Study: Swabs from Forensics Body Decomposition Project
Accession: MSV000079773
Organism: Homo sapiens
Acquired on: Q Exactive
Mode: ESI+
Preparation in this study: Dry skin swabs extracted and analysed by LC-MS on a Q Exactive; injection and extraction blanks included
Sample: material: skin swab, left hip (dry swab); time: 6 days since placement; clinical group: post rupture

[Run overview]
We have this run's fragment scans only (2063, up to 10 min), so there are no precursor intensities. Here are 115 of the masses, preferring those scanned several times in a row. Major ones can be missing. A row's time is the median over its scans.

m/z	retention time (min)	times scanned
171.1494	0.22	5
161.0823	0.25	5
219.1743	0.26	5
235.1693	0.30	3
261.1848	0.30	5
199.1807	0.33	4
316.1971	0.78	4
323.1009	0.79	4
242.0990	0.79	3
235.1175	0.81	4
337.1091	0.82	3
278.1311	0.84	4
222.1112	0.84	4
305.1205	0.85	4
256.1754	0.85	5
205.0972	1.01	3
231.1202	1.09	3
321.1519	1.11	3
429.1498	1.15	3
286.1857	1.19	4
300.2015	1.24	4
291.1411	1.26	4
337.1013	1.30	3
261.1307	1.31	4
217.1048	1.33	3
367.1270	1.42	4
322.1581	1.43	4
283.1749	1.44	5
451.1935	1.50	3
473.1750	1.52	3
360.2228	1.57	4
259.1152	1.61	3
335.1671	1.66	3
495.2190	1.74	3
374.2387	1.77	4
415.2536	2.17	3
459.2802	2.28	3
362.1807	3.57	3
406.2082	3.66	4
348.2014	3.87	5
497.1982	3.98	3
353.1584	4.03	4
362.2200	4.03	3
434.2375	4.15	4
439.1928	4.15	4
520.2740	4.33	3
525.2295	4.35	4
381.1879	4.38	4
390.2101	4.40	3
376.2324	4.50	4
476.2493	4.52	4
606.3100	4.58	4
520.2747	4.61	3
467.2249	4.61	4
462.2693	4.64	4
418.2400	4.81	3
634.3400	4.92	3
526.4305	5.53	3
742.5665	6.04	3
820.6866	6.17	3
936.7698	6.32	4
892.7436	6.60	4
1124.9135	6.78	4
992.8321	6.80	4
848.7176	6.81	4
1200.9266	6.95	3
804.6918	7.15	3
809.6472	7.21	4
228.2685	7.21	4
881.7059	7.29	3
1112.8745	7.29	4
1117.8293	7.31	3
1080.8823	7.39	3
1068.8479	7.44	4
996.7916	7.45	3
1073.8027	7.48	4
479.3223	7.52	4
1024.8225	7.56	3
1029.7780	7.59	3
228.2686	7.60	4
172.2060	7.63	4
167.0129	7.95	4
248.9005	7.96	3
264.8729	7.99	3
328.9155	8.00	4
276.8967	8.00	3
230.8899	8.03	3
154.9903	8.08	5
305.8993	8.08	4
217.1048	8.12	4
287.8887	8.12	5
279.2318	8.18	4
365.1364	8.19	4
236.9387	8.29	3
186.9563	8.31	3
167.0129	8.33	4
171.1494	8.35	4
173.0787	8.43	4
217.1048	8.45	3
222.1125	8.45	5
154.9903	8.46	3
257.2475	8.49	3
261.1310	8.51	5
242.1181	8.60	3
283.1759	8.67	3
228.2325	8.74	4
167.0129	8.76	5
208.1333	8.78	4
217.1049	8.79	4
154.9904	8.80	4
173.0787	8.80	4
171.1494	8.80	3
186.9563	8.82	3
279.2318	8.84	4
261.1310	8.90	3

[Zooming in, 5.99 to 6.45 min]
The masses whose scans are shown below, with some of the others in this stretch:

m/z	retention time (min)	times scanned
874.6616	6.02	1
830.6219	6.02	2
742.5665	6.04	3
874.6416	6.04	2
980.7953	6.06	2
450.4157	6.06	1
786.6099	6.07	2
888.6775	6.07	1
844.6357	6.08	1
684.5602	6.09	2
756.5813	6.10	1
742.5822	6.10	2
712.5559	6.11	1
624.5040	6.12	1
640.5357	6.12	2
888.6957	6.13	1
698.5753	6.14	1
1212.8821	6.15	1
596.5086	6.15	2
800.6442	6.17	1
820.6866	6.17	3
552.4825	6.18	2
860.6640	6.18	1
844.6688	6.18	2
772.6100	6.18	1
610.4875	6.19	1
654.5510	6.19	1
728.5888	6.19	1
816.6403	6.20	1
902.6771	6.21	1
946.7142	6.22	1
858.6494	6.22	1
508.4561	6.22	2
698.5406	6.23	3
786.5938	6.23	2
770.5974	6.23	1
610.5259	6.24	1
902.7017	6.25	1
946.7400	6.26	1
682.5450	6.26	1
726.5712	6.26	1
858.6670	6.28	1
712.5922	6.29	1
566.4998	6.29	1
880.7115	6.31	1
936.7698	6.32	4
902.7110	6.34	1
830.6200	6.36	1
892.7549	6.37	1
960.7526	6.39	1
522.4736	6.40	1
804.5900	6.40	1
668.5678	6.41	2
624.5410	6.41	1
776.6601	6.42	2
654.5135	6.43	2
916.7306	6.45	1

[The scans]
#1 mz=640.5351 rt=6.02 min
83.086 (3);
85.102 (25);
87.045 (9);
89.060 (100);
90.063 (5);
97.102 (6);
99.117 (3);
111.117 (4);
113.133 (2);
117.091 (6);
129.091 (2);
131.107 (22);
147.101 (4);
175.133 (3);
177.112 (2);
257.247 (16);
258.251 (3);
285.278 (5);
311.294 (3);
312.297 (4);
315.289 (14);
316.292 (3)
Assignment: Likely formula C34H70O9 ([M+NH4]+, ion C34H74NO9+). Estimated probability 0.96.
Fragment ions:
- 315.289 C19H39O3+
- 285.278 C18H37O2+
- 257.247 C16H33O2+
- 131.107 C7H15O2+
- 117.091 C6H13O2+
- 97.102 C7H13+
- 87.045 C4H7O2+
- 85.102 C6H13+
Candidates for C34H70O9 [M+NH4]+, with the chance of each:
- CCCCCCCCCCCCOCC(C)OCC(C)OCC(C)OCC(C)OCC(C)OCC(C)OCCOCCO: 10%
- not listed: 90%

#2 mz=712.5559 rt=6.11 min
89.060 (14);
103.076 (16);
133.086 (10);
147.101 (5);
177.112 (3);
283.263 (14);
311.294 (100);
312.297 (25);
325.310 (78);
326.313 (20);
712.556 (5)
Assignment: Likely formula C37H74O11 ([M+NH4]+, ion C37H78NO11+). Estimated probability 0.98.
Fragment ions:
- 712.556 C37H78NO11+ (precursor)
- 325.310 C21H41O2+
- 311.294 C20H39O2+
- 283.263 C18H35O2+
- 147.101 C7H15O3+
- 103.076 C5H11O2+
Candidates for C37H74O11 [M+NH4]+, with the chance of each:
- CCCCCCCCCCCCCCCCCC(=O)OCCOCCOCCOCCOCCOCCOCCOCCOCCOC: 24%
- CCCCCCCCCCCCCCCCCCC(=O)OCCOCCOCCOCCOCCOCCOCCOCCOCCO: 5%
- not listed: 71%

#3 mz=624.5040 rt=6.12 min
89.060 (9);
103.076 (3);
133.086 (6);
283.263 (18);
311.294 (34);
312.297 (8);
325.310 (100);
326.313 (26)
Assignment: Likely formula C33H66O9 ([M+NH4]+, ion C33H70NO9+). Estimated probability 0.87.
Fragment ions:
- 325.310 C21H41O2+
- 311.294 C20H39O2+
- 283.263 C18H35O2+

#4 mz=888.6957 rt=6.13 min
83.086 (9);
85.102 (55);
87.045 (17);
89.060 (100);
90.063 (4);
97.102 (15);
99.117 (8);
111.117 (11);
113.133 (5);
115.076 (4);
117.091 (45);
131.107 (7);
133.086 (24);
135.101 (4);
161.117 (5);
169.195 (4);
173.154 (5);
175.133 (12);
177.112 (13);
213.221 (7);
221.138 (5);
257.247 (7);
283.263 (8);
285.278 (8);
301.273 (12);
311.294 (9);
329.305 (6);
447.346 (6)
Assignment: Likely formula C46H94O14 ([M+NH4]+, ion C46H98NO14+). Estimated probability 0.78.
Fragment ions:
- 447.346 C28H47O4+
- 329.305 C20H41O3+
- 311.294 C20H39O2+
- 301.273 C18H37O3+
- 285.278 C18H37O2+
- 283.263 C18H35O2+
- 257.247 C16H33O2+
- 221.138 C10H21O5+
- 213.221 C14H29O+
- 175.133 C9H19O3+
- 173.154 C10H21O2+
- 169.195 C12H25+
- 161.117 C8H17O3+
- 131.107 C7H15O2+
- 117.091 C6H13O2+
- 115.076 C6H11O2+
- 113.133 C8H17+
- 111.117 C8H15+
- 99.117 C7H15+
- 97.102 C7H13+
- 89.060 C4H9O2+
- 87.045 C4H7O2+
- 85.102 C6H13+
- 83.086 C6H11+

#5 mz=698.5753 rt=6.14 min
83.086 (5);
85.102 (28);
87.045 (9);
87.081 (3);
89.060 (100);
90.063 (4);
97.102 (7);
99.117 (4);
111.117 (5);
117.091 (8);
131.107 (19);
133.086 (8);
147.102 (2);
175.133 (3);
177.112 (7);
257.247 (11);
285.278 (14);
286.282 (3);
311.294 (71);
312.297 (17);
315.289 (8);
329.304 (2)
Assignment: Likely formula C37H76O10 ([M+NH4]+, ion C37H80NO10+). Estimated probability 0.79.
Fragment ions:
- 315.289 C19H39O3+
- 311.294 C20H39O2+
- 285.278 C18H37O2+
- 257.247 C16H33O2+
- 131.107 C7H15O2+
- 117.091 C6H13O2+
- 111.117 C8H15+
- 97.102 C7H13+
- 87.045 C4H7O2+
- 85.102 C6H13+
- 83.086 C6H11+
Candidates for C37H76O10 [M+NH4]+, with the chance of each:
- CCCCCCCCCCCCCCOCC(C)OCC(C)OCC(C)OCC(C)OCC(C)OCCOCCOCCOCCO: 10%
- not listed: 90%

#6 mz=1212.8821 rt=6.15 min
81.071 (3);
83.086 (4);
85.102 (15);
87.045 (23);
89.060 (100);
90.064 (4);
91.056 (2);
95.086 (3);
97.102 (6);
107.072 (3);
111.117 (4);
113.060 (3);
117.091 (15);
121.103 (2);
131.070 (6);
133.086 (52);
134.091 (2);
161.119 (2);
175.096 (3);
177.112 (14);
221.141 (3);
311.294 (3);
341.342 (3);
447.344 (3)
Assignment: Likely formula C60H122O22 ([M+NH4]+, ion C60H126NO22+). Estimated probability 0.81.
Fragment ions:
- 131.070 C6H11O3+
- 117.091 C6H13O2+
- 111.117 C8H15+
- 97.102 C7H13+
- 89.060 C4H9O2+
- 87.045 C4H7O2+
- 85.102 C6H13+
- 83.086 C6H11+
Candidates for C60H122O22 [M+NH4]+, with the chance of each:
- CCCCCCCCCCCCCCCCCCOCCOCCOCCOCCOCCOCCOCCOCCOCCOCCOCCOCCOCCOCCOCCOCCOCCOCCOCCOCCOCCO: 42%
- not listed: 58%

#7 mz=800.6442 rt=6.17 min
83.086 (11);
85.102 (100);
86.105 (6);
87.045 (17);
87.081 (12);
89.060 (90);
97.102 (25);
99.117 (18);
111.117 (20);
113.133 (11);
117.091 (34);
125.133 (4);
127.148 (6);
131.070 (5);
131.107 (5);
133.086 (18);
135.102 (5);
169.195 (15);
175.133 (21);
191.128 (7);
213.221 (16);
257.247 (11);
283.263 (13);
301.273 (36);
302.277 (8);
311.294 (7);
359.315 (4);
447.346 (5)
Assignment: Likely formula C42H86O12 ([M+NH4]+, ion C42H90NO12+). Estimated probability 0.91.
Fragment ions:
- 359.315 C21H43O4+
- 311.294 C20H39O2+
- 301.273 C18H37O3+
- 283.263 C18H35O2+
- 257.247 C16H33O2+
- 213.221 C14H29O+
- 191.128 C9H19O4+
- 175.133 C9H19O3+
- 169.195 C12H25+
- 135.102 C6H15O3+
- 131.107 C7H15O2+
- 131.070 C6H11O3+
- 127.148 C9H19+
- 117.091 C6H13O2+
- 113.133 C8H17+
- 111.117 C8H15+
- 99.117 C7H15+
- 97.102 C7H13+
- 87.081 C5H11O+
- 87.045 C4H7O2+
- 85.102 C6H13+
- 83.086 C6H11+
Candidates for C42H86O12 [M+NH4]+, with the chance of each:
- CCCCCCCCCCCCCCOCC(C)OCC(C)OCC(C)OCC(C)OCC(C)OCC(C)OCCOCCOCCOCCOCCO: 25%
- not listed: 75%

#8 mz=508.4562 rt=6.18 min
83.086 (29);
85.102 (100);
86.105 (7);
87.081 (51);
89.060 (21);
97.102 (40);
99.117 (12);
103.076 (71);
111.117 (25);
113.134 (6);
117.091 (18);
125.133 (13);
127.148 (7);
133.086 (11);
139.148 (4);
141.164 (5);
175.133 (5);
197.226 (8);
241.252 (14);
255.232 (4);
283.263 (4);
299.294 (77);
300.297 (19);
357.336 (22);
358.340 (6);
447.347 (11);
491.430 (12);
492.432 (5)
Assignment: Likely formula C28H58O6 ([M+NH4]+, ion C28H62NO6+). Estimated probability 0.92.
Fragment ions:
- 491.430 C28H59O6+ loss of NH3
- 255.232 C16H31O2+
- 241.252 C16H33O+
- 197.226 C14H29+
- 175.133 C9H19O3+
- 141.164 C10H21+
- 127.148 C9H19+
- 125.133 C9H17+
- 117.091 C6H13O2+
- 113.134 C8H17+
- 111.117 C8H15+
- 103.076 C5H11O2+
- 99.117 C7H15+
- 97.102 C7H13+
- 87.081 C5H11O+
- 85.102 C6H13+
- 83.086 C6H11+

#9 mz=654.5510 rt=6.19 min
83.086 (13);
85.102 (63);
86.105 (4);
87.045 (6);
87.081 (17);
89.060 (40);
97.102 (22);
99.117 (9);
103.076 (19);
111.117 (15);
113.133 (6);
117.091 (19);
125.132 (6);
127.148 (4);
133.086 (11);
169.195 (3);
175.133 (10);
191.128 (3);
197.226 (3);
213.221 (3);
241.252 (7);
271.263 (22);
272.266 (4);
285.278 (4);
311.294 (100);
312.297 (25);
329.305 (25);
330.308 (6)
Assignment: Fragments with one fitting formula: 125.132 C9H17+, 113.133 C8H17+, 111.117 C8H15+, 99.117 C7H15+, 97.102 C7H13+, 89.060 C4H9O2+, 87.045 C4H7O2+, 85.102 C6H13+, 83.086 C6H11+. Possible markers: 89.060 (polyethylene glycol unit). No confident formula. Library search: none.

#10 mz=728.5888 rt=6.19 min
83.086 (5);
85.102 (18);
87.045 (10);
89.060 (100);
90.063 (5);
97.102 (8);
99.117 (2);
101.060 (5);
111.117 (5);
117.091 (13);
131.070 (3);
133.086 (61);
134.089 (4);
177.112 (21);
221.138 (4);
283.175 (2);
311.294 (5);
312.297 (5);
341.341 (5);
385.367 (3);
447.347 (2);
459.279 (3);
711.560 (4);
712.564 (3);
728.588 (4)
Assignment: Tentatively CCCCCCCCCCCCCCCCCCOCCOCCOCCOCCOCCOCCOCCOCCOCCOCCO or a related isomer (C38H78O11, [M+NH4]+). Estimated probability 0.53.
Fragment ions:
- 728.588 C38H82NO11+ (precursor)
- 341.341 C22H45O2+
- 311.294 C20H39O2+
- 117.091 C6H13O2+
- 111.117 C8H15+
- 101.060 C5H9O2+
- 97.102 C7H13+
- 87.045 C4H7O2+
- 85.102 C6H13+
- 83.086 C6H11+

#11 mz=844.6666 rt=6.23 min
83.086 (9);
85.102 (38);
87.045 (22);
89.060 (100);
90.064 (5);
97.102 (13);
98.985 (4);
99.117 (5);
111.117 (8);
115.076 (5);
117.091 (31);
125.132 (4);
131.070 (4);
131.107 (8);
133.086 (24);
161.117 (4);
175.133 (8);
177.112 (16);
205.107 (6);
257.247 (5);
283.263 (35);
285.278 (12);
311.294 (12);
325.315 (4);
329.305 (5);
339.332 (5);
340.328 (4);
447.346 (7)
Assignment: Likely formula C44H90O13 ([M+NH4]+, ion C44H94NO13+). Estimated probability 0.96. Likely class: Organooxygen compounds.
Fragment ions:
- 447.346 C28H47O4+
- 329.305 C20H41O3+
- 311.294 C20H39O2+
- 285.278 C18H37O2+
- 283.263 C18H35O2+
- 257.247 C16H33O2+
- 205.107 C9H17O5+
- 175.133 C9H19O3+
- 161.117 C8H17O3+
- 131.107 C7H15O2+
- 125.132 C9H17+
- 117.091 C6H13O2+
- 115.076 C6H11O2+
- 111.117 C8H15+
- 99.117 C7H15+
- 97.102 C7H13+
- 87.045 C4H7O2+
- 85.102 C6H13+
- 83.086 C6H11+

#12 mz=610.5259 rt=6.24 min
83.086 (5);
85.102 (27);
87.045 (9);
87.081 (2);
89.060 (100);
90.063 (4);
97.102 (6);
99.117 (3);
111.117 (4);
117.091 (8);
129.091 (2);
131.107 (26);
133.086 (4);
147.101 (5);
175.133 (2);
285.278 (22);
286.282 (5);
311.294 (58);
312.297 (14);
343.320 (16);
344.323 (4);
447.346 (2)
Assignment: Best ion formula, uncertain: C33H72NO8+. Estimated probability 0.66.
Fragment ions:
- 311.294 C20H39O2+
- 285.278 C18H37O2+
- 147.101 C7H15O3+
- 131.107 C7H15O2+
- 117.091 C6H13O2+
- 97.102 C7H13+
- 87.045 C4H7O2+
- 85.102 C6H13+
- 83.086 C6H11+
Candidates for C33H68O8 [M+NH4]+, with the chance of each:
- CCCCCCCCCCCCCCOCC(C)OCC(C)OCC(C)OCC(C)OCC(C)OCCOCCO: 11%
- CCCCCCCCCCCCCCOCCOCCOC(C)COC(C)COC(C)COC(C)COC(C)CO (in silico): 3%
- not listed: 86%

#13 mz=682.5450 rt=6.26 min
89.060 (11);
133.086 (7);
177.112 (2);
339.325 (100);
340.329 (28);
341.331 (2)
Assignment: Likely formula C36H72O10 ([M+NH4]+, ion C36H76NO10+). Estimated probability 0.96.
Fragment ions:
- 339.325 C22H43O2+
Candidates for C36H72O10 [M+NH4]+, with the chance of each:
- CCCCCCCCCCCCCCCCCCCC(=O)OCCOCCOCCOCCOCCOCCOCCOCCO (in silico): 20%
- CCCCCCCCC=CCCCCCCCCOCCOCCOCCOCCOCCOCCOCCOCCOCCO: 4%
- not listed: 76%

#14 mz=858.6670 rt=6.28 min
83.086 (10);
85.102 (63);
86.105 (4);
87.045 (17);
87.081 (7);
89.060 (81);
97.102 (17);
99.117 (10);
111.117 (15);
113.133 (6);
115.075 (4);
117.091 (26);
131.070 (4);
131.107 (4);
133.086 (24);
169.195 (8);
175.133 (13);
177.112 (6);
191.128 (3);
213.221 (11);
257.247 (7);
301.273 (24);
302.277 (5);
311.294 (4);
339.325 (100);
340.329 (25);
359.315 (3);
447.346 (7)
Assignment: Fragments with one fitting formula: 169.195 C12H25+, 113.133 C8H17+, 111.117 C8H15+, 99.117 C7H15+, 97.102 C7H13+, 89.060 C4H9O2+, 87.045 C4H7O2+, 85.102 C6H13+, 83.086 C6H11+. Possible markers: 89.060 (polyethylene glycol unit). No confident formula. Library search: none.

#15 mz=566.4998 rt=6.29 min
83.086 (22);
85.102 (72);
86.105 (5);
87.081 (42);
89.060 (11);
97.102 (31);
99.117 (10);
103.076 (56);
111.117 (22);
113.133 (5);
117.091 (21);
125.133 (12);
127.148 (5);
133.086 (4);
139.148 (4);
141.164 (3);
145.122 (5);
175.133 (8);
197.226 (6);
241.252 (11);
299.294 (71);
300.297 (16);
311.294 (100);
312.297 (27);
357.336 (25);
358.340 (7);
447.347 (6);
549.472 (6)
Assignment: Likely formula C31H64O7 ([M+NH4]+, ion C31H68NO7+). Estimated probability 0.94.
Fragment ions:
- 549.472 C31H65O7+ loss of NH3
- 311.294 C20H39O2+
- 299.294 C19H39O2+
- 241.252 C16H33O+
- 197.226 C14H29+
- 175.133 C9H19O3+
- 145.122 C8H17O2+
- 139.148 C10H19+
- 127.148 C9H19+
- 125.133 C9H17+
- 117.091 C6H13O2+
- 113.133 C8H17+
- 111.117 C8H15+
- 103.076 C5H11O2+
- 99.117 C7H15+
- 97.102 C7H13+
- 87.081 C5H11O+
- 85.102 C6H13+
- 83.086 C6H11+

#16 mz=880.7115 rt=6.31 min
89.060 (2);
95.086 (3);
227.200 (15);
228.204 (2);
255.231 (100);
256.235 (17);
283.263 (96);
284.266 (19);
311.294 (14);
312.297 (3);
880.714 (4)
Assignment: Best ion formula, uncertain: C48H98NO12+. A better scan would help confirm this. Estimated probability 0.73.
Fragment ions:
- 880.714 C48H98NO12+ (precursor)
- 311.294 C20H39O2+
- 283.263 C18H35O2+
- 255.231 C16H31O2+
- 227.200 C14H27O2+
Candidates for C48H94O12 [M+NH4]+, with the chance of each:
- CCCCCCCCCCCCCCCCCC(=O)OCCOCCOCCOCCOCCOCCOCCOCCOCCOC(=O)CCCCCCCCCCC: 33%
- not listed: 67%

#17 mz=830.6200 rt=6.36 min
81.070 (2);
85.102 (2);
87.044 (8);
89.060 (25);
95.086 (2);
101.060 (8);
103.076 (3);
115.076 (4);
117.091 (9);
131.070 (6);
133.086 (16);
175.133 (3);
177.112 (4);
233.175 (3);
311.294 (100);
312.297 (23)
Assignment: Likely CCCCCCCCCCCCCCCCCC(=O)OCCOCCOCCOCCOCCOCCOCCOCCOCCOCCOCCOCCO or a close isomer (C42H84O14, [M+NH4]+). Estimated probability 0.71. Likely class: Fatty Acyls.
Fragment ions:
- 311.294 C20H39O2+
- 131.070 C6H11O3+
- 117.091 C6H13O2+
- 115.076 C6H11O2+
- 101.060 C5H9O2+
- 89.060 C4H9O2+
- 87.044 C4H7O2+

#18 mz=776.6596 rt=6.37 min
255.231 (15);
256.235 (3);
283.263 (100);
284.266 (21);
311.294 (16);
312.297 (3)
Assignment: Best ion formula, uncertain: C44H90NO9+. Estimated probability 0.66.
Fragment ions:
- 311.294 C20H39O2+
- 283.263 C18H35O2+
- 255.231 C16H31O2+
Candidates for C44H86O9 [M+NH4]+, with the chance of each:
- CCCCCCCCCCCCCCCC(=O)OCCOCCOCCOCCOCCOCCOC(=O)CCCCCCCCCCCCCCC: 45%
- not listed: 55%

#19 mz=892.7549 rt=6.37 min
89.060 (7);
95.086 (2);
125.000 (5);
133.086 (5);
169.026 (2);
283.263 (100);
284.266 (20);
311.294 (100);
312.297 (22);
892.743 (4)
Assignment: Tentatively CCCCCCCCCCCCCCCCCC(=O)OCCOCCOCCOCCOCCOCCOCCOCCOC(=O)CCCCCCCCCCCCCCC or a related isomer (C50H98O11, [M+NH4]+). A better scan would help confirm this. Estimated probability 0.51.
Fragment ions:
- 892.743 C50H102NO11+ (precursor)
- 311.294 C20H39O2+
- 283.263 C18H35O2+

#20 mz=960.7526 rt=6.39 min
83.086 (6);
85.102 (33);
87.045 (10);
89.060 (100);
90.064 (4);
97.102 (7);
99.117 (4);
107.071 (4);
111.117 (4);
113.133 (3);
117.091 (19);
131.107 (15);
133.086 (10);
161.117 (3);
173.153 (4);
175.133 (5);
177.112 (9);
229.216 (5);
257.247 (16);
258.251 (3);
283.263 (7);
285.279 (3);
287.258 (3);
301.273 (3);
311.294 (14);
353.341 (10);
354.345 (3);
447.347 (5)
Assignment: Likely formula C50H102O15 ([M+NH4]+, ion C50H106NO15+). Estimated probability 0.78.
Fragment ions:
- 447.347 C28H47O4+
- 353.341 C23H45O2+
- 311.294 C20H39O2+
- 283.263 C18H35O2+
- 257.247 C16H33O2+
- 229.216 C14H29O2+
- 175.133 C9H19O3+
- 131.107 C7H15O2+
- 117.091 C6H13O2+
- 111.117 C8H15+
- 99.117 C7H15+
- 97.102 C7H13+
- 89.060 C4H9O2+
- 87.045 C4H7O2+
- 85.102 C6H13+
- 83.086 C6H11+
Candidates for C50H102O15 [M+NH4]+, with the chance of each:
- CCCCCCCCCCCCOCCOCCOCCOCCOCCOCCOCCOCCOCCOCCOCCOCCOCCOCCOCCCCCCCCCC (in silico): 9%
- CCCCCCCCCCCOCCOCCOCCOCCOCCOCCOCCOCCOCCOCCOCCOCCOCCOCCOCCCCCCCCCCC: 3%
- not listed: 88%

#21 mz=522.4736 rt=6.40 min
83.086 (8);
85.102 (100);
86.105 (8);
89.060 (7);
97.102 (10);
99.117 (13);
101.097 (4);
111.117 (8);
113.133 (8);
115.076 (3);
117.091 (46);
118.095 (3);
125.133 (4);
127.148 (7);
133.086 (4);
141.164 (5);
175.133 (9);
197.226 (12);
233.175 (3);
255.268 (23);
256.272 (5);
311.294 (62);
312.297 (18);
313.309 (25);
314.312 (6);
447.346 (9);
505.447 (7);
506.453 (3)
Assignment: Likely formula C29H60O6 ([M+NH4]+, ion C29H64NO6+). Estimated probability 0.77.
Fragment ions:
- 505.447 C29H61O6+ loss of NH3
- 255.268 C17H35O+
- 197.226 C14H29+
- 175.133 C9H19O3+
- 141.164 C10H21+
- 127.148 C9H19+
- 125.133 C9H17+
- 117.091 C6H13O2+
- 113.133 C8H17+
- 111.117 C8H15+
- 101.097 C6H13O+
- 99.117 C7H15+
- 97.102 C7H13+
- 85.102 C6H13+
- 83.086 C6H11+
Candidates for C29H60O6 [M+NH4]+, with the chance of each:
- CCCCCCCCCCCCCCOCC(C)OCC(C)OCC(C)OCC(C)OCC(C)O (in silico): 18%
- not listed: 82%

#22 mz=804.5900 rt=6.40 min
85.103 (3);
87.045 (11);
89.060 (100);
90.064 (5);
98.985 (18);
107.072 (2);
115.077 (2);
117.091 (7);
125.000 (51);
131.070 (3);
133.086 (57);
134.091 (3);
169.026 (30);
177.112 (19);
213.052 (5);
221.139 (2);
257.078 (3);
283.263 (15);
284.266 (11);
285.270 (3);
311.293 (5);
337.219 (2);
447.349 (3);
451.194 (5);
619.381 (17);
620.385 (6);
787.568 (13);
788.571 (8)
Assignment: Mass differences fit NH3 to 787.568. Fragments with one fitting formula: 89.060 C4H9O2+, 87.045 C4H7O2+. Possible markers: 89.060 (polyethylene glycol unit). No confident formula. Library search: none.

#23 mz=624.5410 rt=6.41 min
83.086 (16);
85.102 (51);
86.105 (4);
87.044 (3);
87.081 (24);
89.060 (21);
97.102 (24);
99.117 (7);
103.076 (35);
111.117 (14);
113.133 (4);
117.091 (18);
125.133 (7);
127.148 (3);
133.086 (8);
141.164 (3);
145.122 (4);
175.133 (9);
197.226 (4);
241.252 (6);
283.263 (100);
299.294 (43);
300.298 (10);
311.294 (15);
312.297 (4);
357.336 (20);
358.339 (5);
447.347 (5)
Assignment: Tentatively CCCCCCCCCCCCCCCOCC(C)OCC(C)OCC(C)OCC(C)OCC(C)OCCOCCO or a related isomer (C34H70O8, [M+NH4]+). Estimated probability 0.51.
Fragment ions:
- 311.294 C20H39O2+
- 299.294 C19H39O2+
- 283.263 C18H35O2+
- 241.252 C16H33O+
- 175.133 C9H19O3+
- 145.122 C8H17O2+
- 125.133 C9H17+
- 117.091 C6H13O2+
- 113.133 C8H17+
- 111.117 C8H15+
- 103.076 C5H11O2+
- 99.117 C7H15+
- 97.102 C7H13+
- 87.081 C5H11O+
- 85.102 C6H13+
- 83.086 C6H11+

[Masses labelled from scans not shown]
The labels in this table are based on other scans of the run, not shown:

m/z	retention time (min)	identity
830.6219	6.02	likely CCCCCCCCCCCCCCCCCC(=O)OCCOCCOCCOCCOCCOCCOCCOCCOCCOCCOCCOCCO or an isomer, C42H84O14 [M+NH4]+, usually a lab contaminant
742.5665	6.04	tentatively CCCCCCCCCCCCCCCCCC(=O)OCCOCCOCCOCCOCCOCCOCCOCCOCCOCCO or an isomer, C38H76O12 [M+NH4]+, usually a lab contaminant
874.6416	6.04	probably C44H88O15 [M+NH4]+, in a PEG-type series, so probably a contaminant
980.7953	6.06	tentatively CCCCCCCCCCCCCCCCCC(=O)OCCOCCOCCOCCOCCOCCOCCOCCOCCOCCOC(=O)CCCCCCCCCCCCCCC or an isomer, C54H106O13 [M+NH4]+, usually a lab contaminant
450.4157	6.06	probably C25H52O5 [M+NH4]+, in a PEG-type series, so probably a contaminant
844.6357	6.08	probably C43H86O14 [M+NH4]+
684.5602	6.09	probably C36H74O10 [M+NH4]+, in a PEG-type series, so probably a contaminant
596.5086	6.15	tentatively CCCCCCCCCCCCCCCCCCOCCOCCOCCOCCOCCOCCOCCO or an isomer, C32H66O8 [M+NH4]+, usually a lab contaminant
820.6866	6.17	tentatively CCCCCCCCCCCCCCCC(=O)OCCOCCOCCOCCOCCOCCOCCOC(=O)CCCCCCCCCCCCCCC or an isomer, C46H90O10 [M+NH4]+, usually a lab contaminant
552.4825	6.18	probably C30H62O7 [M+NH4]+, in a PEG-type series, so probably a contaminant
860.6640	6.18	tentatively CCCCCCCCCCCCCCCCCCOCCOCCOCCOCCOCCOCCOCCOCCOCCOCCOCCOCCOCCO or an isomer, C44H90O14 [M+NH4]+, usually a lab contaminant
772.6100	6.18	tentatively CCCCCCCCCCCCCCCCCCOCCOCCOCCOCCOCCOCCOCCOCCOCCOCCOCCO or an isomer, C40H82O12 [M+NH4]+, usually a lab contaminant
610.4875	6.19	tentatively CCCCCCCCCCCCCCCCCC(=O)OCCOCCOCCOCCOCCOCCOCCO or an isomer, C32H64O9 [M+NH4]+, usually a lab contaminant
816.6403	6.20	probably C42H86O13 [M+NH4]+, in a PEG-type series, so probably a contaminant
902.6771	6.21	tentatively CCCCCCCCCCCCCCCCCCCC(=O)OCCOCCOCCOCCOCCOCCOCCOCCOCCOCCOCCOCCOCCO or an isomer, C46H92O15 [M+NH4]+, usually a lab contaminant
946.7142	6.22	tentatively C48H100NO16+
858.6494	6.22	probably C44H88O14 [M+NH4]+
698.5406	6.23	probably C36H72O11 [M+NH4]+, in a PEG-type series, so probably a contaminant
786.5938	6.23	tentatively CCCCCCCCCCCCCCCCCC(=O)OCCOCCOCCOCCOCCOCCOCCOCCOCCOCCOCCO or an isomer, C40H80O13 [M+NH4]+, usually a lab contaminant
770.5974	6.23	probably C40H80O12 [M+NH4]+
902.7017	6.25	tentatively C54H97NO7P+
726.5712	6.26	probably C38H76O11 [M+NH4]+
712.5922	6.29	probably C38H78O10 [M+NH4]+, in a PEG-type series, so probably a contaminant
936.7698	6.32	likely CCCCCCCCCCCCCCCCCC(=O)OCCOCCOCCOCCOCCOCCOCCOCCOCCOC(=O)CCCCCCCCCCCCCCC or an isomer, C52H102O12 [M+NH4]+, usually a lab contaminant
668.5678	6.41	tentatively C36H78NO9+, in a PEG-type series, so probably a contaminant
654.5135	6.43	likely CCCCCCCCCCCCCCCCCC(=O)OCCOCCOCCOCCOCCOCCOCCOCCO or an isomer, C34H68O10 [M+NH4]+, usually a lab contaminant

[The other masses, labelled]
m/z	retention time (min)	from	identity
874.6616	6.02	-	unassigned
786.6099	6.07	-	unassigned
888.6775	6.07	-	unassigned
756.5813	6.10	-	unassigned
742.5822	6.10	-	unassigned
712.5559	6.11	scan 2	probably C37H74O11 [M+NH4]+
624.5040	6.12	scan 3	probably C33H66O9 [M+NH4]+
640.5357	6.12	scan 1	probably C34H70O9 [M+NH4]+, in a PEG-type series, so probably a contaminant
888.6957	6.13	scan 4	probably C46H94O14 [M+NH4]+, in a PEG-type series, so probably a contaminant
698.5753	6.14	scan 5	probably C37H76O10 [M+NH4]+, in a PEG-type series, so probably a contaminant
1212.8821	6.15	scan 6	probably C60H122O22 [M+NH4]+
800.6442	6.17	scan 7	probably C42H86O12 [M+NH4]+, in a PEG-type series, so probably a contaminant
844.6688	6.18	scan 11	probably C44H90O13 [M+NH4]+, in a PEG-type series, so probably a contaminant
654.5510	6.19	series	likely a PEG-type polymer or detergent, in a series with steps of C2H4O
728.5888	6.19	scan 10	tentatively CCCCCCCCCCCCCCCCCCOCCOCCOCCOCCOCCOCCOCCOCCOCCOCCO or an isomer, C38H78O11 [M+NH4]+, usually a lab contaminant
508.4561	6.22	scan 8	probably C28H58O6 [M+NH4]+, in a PEG-type series, so probably a contaminant
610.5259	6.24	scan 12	tentatively C33H72NO8+, in a PEG-type series, so probably a contaminant
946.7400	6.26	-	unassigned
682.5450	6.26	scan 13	probably C36H72O10 [M+NH4]+
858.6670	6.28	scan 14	unassigned
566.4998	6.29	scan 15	probably C31H64O7 [M+NH4]+, in a PEG-type series, so probably a contaminant
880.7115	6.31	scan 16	tentatively C48H98NO12+
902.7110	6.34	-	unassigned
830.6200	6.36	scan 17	likely CCCCCCCCCCCCCCCCCC(=O)OCCOCCOCCOCCOCCOCCOCCOCCOCCOCCOCCOCCO or an isomer, C42H84O14 [M+NH4]+, usually a lab contaminant
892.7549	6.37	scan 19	tentatively CCCCCCCCCCCCCCCCCC(=O)OCCOCCOCCOCCOCCOCCOCCOCCOC(=O)CCCCCCCCCCCCCCC or an isomer, C50H98O11 [M+NH4]+, usually a lab contaminant
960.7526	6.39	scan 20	probably C50H102O15 [M+NH4]+
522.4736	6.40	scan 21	probably C29H60O6 [M+NH4]+, in a PEG-type series, so probably a contaminant
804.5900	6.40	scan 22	unassigned
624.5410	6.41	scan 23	tentatively CCCCCCCCCCCCCCCOCC(C)OCC(C)OCC(C)OCC(C)OCC(C)OCCOCCO or an isomer, C34H70O8 [M+NH4]+, usually a lab contaminant
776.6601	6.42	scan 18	tentatively C44H90NO9+
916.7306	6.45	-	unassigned